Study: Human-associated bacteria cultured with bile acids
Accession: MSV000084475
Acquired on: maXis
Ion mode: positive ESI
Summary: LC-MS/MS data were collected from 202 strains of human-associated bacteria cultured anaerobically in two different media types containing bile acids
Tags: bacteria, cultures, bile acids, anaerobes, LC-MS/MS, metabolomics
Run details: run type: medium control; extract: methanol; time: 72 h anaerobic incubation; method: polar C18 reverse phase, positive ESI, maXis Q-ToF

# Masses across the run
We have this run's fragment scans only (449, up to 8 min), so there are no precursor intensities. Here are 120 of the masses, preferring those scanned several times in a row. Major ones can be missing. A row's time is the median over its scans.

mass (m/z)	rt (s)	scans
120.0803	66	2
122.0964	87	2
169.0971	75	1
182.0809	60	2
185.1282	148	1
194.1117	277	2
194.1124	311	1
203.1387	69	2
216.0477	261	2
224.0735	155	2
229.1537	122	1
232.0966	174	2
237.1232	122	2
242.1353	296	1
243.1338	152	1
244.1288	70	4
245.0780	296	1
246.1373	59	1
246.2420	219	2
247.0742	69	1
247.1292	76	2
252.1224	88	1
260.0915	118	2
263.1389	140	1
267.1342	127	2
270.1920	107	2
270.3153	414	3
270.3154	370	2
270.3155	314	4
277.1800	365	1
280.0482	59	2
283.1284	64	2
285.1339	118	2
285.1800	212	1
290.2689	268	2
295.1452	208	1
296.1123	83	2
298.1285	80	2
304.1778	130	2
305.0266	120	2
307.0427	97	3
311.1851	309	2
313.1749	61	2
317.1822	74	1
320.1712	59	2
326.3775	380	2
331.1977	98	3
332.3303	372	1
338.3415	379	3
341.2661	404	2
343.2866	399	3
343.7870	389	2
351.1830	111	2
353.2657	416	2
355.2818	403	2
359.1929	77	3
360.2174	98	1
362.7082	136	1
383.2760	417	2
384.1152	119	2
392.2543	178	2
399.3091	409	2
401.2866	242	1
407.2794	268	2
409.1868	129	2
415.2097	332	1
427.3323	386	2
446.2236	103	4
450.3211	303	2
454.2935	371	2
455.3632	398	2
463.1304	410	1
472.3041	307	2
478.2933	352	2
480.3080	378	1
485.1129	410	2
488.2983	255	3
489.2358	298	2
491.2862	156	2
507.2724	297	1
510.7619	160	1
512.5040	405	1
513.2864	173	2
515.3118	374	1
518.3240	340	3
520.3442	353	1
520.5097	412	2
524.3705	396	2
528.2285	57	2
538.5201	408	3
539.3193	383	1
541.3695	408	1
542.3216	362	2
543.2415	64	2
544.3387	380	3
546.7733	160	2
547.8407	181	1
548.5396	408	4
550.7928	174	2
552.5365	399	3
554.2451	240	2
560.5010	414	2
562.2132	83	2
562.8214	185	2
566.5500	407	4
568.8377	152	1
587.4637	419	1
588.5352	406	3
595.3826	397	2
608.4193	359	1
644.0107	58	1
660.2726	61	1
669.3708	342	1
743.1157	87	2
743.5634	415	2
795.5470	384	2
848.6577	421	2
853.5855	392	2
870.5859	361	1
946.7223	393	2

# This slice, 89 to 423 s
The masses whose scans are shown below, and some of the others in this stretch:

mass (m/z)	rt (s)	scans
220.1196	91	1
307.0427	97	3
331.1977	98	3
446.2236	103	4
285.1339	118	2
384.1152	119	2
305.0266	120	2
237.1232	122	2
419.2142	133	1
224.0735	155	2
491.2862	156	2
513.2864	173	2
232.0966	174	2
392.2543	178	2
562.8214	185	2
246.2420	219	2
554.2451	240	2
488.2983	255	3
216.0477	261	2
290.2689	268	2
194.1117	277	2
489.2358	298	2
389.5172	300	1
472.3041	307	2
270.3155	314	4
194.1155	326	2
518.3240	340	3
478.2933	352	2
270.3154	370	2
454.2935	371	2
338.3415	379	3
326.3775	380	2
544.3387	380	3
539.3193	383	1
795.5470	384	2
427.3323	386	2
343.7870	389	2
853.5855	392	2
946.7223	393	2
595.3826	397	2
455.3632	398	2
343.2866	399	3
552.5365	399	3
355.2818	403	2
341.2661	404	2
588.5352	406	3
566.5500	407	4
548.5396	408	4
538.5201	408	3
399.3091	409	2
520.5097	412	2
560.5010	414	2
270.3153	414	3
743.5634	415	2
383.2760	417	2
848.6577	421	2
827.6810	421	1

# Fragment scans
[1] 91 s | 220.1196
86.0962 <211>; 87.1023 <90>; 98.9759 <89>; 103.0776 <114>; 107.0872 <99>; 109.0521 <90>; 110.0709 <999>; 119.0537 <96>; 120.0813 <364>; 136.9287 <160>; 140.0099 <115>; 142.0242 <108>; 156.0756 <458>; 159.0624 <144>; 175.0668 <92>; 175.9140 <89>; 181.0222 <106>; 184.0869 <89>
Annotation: Tentative composition C9H18NO5+. A better scan would help confirm this. Much of the strong signal is not assigned to this ion.

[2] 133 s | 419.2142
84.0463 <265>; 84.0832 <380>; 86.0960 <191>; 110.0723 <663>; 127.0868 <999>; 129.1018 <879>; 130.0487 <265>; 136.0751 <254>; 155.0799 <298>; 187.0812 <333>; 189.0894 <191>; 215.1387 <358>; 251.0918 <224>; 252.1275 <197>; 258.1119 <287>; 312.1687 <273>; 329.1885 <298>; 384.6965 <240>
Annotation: By mass alone: 127.0868 C6H11N2O+, 86.0960 C5H12N+. Commonly read as 86.0960 (leucine or isoleucine immonium), though other structures fit.

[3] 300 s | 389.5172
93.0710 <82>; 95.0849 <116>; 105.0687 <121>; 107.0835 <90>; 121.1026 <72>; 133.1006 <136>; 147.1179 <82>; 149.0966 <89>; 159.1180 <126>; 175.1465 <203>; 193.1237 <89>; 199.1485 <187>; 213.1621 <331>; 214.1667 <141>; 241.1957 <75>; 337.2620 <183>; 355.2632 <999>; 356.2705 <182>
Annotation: By mass alone: 149.0966 C10H13O+, 133.1006 C10H13+, 95.0849 C7H11+.

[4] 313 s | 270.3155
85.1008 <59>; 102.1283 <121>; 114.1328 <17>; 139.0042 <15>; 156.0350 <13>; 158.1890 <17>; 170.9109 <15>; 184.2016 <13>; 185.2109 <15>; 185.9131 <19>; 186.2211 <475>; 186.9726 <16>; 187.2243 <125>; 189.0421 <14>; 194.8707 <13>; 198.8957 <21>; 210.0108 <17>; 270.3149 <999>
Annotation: Composition C18H40N+; not identified further. Class: Organonitrogen compounds. A better scan would help confirm this.
Peaks:
- 270.3149: C18H40N+ precursor
- 186.2211: C12H28N+
- 102.1283: C6H16N+
- 85.1008: C6H13+

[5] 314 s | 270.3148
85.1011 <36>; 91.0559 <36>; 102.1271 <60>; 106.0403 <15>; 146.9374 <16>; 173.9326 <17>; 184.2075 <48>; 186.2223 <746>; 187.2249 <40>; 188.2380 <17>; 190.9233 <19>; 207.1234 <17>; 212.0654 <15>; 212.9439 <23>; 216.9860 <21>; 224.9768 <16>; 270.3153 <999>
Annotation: Composition C18H40N+; not identified further. A better scan would help confirm this.
Peaks:
- 270.3153: C18H40N+ precursor
- 186.2223: C12H28N+
- 102.1271: C6H16N+
- 85.1011: C6H13+

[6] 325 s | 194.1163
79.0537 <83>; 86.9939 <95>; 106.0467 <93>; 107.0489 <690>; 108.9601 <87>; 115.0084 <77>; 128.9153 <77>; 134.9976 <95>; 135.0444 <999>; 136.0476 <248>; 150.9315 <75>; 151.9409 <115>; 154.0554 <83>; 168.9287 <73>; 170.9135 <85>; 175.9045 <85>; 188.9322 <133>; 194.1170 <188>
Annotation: Tentative composition C11H16NO2+. A better scan would help confirm this.
Peaks:
- 194.1170: C11H16NO2+ precursor
- 135.0444: C8H7O2+
- 107.0489: C7H7O+
- 79.0537: C6H7+

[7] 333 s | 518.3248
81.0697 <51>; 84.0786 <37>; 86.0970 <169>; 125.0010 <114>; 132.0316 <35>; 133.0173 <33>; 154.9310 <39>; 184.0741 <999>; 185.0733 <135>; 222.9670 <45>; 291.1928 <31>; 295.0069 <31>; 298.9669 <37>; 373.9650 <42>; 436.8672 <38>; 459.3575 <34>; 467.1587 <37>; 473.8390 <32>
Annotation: A weak lead: LPC 18:3, C26H48NO7P, [M+H]+.
Peaks:
- 184.0741: C5H15NO4P+
- 86.0970: C5H12N+
- 81.0697: C6H9+

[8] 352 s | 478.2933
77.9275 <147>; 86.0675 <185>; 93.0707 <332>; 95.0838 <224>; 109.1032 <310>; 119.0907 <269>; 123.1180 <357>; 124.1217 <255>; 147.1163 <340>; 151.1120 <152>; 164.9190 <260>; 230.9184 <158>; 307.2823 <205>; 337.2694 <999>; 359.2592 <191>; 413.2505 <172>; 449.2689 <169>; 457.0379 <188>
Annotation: Tentative composition C23H45NO7P+.

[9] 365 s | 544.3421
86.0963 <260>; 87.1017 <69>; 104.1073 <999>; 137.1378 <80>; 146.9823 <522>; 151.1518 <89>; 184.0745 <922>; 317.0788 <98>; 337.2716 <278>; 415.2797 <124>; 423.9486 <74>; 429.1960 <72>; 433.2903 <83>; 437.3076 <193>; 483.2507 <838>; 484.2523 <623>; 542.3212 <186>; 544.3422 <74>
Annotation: A weak lead: LPC 20:4, C28H50NO7P, [M+H]+.
Peaks:
- 544.3422: C28H51NO7P+ precursor
- 437.3076: C25H44NO3P+•
- 415.2797: C19H44O7P+
- 337.2716: C21H37O3+
- 317.0788: C13H18O7P+
- 104.1073: C5H14NO+
- 86.0963: C5H12N+

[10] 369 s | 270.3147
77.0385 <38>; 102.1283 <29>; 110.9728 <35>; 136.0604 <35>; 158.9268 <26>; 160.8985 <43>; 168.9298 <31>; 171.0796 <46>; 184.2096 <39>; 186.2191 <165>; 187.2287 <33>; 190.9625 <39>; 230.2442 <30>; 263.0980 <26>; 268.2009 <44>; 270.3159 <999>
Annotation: Composition C18H40N+; not identified further. A better scan would help confirm this.

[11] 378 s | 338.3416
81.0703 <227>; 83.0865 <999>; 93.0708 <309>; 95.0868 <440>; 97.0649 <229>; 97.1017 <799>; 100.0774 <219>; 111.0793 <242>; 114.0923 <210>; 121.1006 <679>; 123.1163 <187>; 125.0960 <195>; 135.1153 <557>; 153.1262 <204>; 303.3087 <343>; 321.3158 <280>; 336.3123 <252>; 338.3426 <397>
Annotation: A weak lead: FA 22:1 amide, C22H43NO, [M+H]+. A better scan would help confirm this.
Peaks:
- 338.3426: C22H44NO+ precursor
- 321.3158: C22H41O+
- 125.0960: C8H13O+
- 123.1163: C9H15+
- 121.1006: C9H13+
- 114.0923: C6H12NO+
- 97.1017: C7H13+
- 97.0649: C6H9O+
- 93.0708: C7H9+
- 83.0865: C6H11+
- 81.0703: C6H9+

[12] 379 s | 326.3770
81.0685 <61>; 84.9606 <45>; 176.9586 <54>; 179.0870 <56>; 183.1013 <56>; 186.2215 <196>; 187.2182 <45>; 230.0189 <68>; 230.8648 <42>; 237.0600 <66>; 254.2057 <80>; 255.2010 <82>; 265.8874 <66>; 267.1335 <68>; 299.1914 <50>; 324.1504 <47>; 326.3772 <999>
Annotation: Composition C22H48N+; not identified further. A better scan would help confirm this.

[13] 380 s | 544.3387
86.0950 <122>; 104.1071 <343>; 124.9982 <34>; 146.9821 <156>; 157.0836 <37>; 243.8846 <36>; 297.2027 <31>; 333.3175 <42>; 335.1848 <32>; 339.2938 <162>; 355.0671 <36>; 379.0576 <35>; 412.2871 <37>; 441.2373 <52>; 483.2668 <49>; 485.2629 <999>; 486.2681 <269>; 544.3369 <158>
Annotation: Likely formula C26H52NO7P ([M+Na]+, ion C26H52NNaO7P+). Class: Glycerophospholipids.
Peaks:
- 544.3369: C26H52NNaO7P+ precursor
- 485.2629: C23H43NaO7P+
- 441.2373: C21H39NaO6P+
- 339.2938: C24H37N+•
- 146.9821: C2H5NaO4P+
- 104.1071: C5H14NO+

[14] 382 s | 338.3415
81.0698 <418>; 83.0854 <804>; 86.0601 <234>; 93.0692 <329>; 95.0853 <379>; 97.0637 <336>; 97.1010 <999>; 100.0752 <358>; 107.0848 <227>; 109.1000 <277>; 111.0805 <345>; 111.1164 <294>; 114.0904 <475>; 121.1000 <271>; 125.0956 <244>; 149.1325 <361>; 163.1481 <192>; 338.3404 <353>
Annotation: Likely formula C22H43NO ([M+H]+, ion C22H44NO+). Class: Fatty Acyls.
Peaks:
- 338.3404: C22H44NO+ precursor
- 163.1481: C12H19+
- 149.1325: C11H17+
- 125.0956: C8H13O+
- 114.0904: C6H12NO+
- 111.1164: C8H15+
- 111.0805: C7H11O+
- 107.0848: C8H11+
- 100.0752: C5H10NO+
- 97.1010: C7H13+
- 95.0853: C7H11+
- 93.0692: C7H9+
- 86.0601: C4H8NO+
- 83.0854: C6H11+
- 81.0698: C6H9+

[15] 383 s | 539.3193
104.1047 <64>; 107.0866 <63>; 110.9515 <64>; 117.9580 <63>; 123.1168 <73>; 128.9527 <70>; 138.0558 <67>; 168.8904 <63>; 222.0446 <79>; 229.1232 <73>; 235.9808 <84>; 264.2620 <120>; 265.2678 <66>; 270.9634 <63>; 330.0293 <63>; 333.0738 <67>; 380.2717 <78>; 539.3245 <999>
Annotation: By mass alone: 138.0558 C7H8NO2+, 123.1168 C9H15+.

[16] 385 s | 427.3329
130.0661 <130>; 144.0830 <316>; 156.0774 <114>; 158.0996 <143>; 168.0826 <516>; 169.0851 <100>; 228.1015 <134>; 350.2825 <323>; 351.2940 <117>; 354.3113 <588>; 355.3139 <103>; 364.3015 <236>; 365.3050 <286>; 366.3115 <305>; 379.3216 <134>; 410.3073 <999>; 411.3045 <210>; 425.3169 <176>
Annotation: Tentative composition C27H43N2O2+. A better scan would help confirm this.

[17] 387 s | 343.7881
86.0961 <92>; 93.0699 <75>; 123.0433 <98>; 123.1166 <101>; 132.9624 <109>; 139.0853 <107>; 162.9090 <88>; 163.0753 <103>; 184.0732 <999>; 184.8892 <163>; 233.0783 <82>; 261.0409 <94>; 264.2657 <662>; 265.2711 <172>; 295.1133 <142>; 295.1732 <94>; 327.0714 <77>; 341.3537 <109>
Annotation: By mass alone: 123.1166 C9H15+, 93.0699 C7H9+, 86.0961 C5H12N+.

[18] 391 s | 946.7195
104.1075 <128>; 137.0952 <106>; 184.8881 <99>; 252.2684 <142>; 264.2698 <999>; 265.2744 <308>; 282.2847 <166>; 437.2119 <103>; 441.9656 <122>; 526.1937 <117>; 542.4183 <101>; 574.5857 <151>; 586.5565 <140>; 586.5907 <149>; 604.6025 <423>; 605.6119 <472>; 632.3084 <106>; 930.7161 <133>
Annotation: Probably Hex2Cer 40:1;O2, C52H99NO13, as [M+H]+.
Peaks:
- 604.6025: C40H78NO2+
- 586.5907: C40H76NO+
- 586.5565: C39H72NO2+
- 264.2698: C18H34N+
- 252.2684: C17H34N+
- 137.0952: C9H13O+
- 104.1075: C5H14NO+

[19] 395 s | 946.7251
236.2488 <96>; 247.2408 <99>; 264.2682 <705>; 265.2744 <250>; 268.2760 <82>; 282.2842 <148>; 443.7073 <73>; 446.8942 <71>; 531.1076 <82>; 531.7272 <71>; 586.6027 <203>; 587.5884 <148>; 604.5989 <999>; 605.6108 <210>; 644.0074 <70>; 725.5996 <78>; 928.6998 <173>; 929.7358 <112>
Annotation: Likely formula C52H99NO13 ([M+H]+, ion C52H100NO13+). Class: Sphingolipids. A better scan would help confirm this.
Peaks:
- 604.5989: C40H78NO2+
- 264.2682: C18H34N+
- 247.2408: C18H31+

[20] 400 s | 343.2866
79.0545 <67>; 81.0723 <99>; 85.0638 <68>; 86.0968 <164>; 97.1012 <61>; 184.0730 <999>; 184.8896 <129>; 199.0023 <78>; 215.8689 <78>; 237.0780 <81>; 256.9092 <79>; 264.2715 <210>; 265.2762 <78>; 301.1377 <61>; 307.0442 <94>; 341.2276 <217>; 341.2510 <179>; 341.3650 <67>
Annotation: By mass alone: 97.1012 C7H13+, 86.0968 C5H12N+, 79.0545 C6H7+.

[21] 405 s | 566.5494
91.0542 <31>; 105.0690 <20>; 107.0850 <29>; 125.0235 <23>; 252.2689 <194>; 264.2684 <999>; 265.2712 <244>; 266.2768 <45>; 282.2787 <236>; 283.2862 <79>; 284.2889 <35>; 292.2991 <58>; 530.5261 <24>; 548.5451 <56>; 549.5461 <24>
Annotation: Cer 18:1;O2/18:0, C36H71NO3, [M+H]+; ceramide by its class-specific fragments.
Peaks:
- 292.2991: C20H38N+
- 282.2787: C18H36NO+
- 264.2684: C18H34N+
- 252.2689: C17H34N+

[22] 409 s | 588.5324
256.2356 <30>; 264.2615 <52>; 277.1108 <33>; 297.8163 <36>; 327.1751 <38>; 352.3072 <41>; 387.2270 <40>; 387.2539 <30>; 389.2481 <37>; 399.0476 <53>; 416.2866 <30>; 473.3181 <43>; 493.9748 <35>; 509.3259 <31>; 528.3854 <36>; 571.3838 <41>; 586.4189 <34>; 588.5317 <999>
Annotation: Appears at about the same time as scan 21, and the two masses fit one molecule, C36H71NO3, as [M+H]+ there and [M+Na]+ here. So this ion is probably C36H71NNaO3+.

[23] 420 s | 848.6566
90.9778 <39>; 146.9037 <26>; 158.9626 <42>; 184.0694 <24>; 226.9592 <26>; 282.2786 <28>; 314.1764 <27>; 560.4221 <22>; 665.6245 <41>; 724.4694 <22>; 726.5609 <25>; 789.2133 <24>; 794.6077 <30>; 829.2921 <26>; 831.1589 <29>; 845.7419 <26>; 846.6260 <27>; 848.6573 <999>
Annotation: Tentative composition C50H91NO7P+. A better scan would help confirm this.

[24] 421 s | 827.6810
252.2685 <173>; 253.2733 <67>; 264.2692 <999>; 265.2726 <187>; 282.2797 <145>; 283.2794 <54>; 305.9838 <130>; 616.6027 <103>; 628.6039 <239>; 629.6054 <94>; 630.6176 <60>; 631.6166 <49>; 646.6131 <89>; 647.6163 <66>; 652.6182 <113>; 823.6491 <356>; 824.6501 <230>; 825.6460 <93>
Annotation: Probably HexCer 42:2;O3, C48H91NO9, as [M+H]+. The selected precursor is its M+1 isotope peak.

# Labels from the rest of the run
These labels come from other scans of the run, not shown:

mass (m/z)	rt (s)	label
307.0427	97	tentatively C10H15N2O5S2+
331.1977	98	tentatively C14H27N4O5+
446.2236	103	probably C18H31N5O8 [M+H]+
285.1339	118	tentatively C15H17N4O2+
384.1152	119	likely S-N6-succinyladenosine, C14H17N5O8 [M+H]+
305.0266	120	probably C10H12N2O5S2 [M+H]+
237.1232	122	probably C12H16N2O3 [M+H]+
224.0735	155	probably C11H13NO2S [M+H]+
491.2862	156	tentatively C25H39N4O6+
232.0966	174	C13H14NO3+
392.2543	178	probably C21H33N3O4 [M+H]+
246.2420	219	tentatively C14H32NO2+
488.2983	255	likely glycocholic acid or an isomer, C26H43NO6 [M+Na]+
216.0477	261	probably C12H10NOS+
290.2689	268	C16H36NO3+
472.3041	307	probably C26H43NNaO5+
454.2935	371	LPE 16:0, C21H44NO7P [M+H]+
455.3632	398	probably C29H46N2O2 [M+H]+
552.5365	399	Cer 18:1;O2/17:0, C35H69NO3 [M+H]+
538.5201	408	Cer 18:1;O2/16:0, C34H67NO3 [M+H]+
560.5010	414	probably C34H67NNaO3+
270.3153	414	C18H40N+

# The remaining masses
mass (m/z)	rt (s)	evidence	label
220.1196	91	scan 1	tentatively C9H18NO5+ (the spectrum may be mixed)
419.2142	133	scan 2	unlabelled
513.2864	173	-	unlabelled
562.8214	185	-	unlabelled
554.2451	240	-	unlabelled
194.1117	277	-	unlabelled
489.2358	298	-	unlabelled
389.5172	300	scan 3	unlabelled
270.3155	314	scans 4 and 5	probably C18H40N+
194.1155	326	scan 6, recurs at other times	tentatively C11H16NO2+ (perhaps background, or a peak's tail)
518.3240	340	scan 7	tentatively LPC 18:3, C26H48NO7P [M+H]+
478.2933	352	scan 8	tentatively C23H45NO7P+
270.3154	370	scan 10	probably C18H40N+
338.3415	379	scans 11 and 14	tentatively FA 22:1 amide, C22H43NO [M+H]+, usually a lab contaminant
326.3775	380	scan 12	probably C22H48N+
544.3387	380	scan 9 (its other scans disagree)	tentatively LPC 20:4, C28H50NO7P [M+H]+
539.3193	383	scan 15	unlabelled
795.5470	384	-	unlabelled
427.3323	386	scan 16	tentatively C27H43N2O2+
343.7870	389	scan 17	unlabelled
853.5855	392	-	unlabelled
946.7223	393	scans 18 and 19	likely Hex2Cer 40:1;O2, C52H99NO13 [M+H]+
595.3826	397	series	likely an ethoxylated polymer, one of a series 44.026 Da apart in neutral mass
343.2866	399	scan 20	unlabelled
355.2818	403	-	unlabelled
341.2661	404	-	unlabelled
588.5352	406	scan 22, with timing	probably [M+Na]+ of the molecule that gives 566.5500 (Cer 18:1;O2/18:0)
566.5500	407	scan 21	Cer 18:1;O2/18:0, C36H71NO3 [M+H]+
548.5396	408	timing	probably [M+H-H2O]+ of the molecule that gives 566.5500 (Cer 18:1;O2/18:0)
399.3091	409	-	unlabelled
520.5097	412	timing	probably [M+H-H2O]+ of the molecule that gives 538.5201 (Cer 18:1;O2/16:0)
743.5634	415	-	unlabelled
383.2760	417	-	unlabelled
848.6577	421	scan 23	tentatively C50H91NO7P+
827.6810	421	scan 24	perhaps an isotope peak of C48H92NO9+

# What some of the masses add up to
- At 407 s, 3 masses probably come from one molecule, Cer 18:1;O2/18:0 (C36H71NO3): 566.5500 [M+H]+, 588.5352 [M+Na]+ and 548.5396 [M+H-H2O]+.
- At 408 s, 2 masses probably come from one molecule, Cer 18:1;O2/16:0 (C34H67NO3): 538.5201 [M+H]+ and 520.5097 [M+H-H2O]+.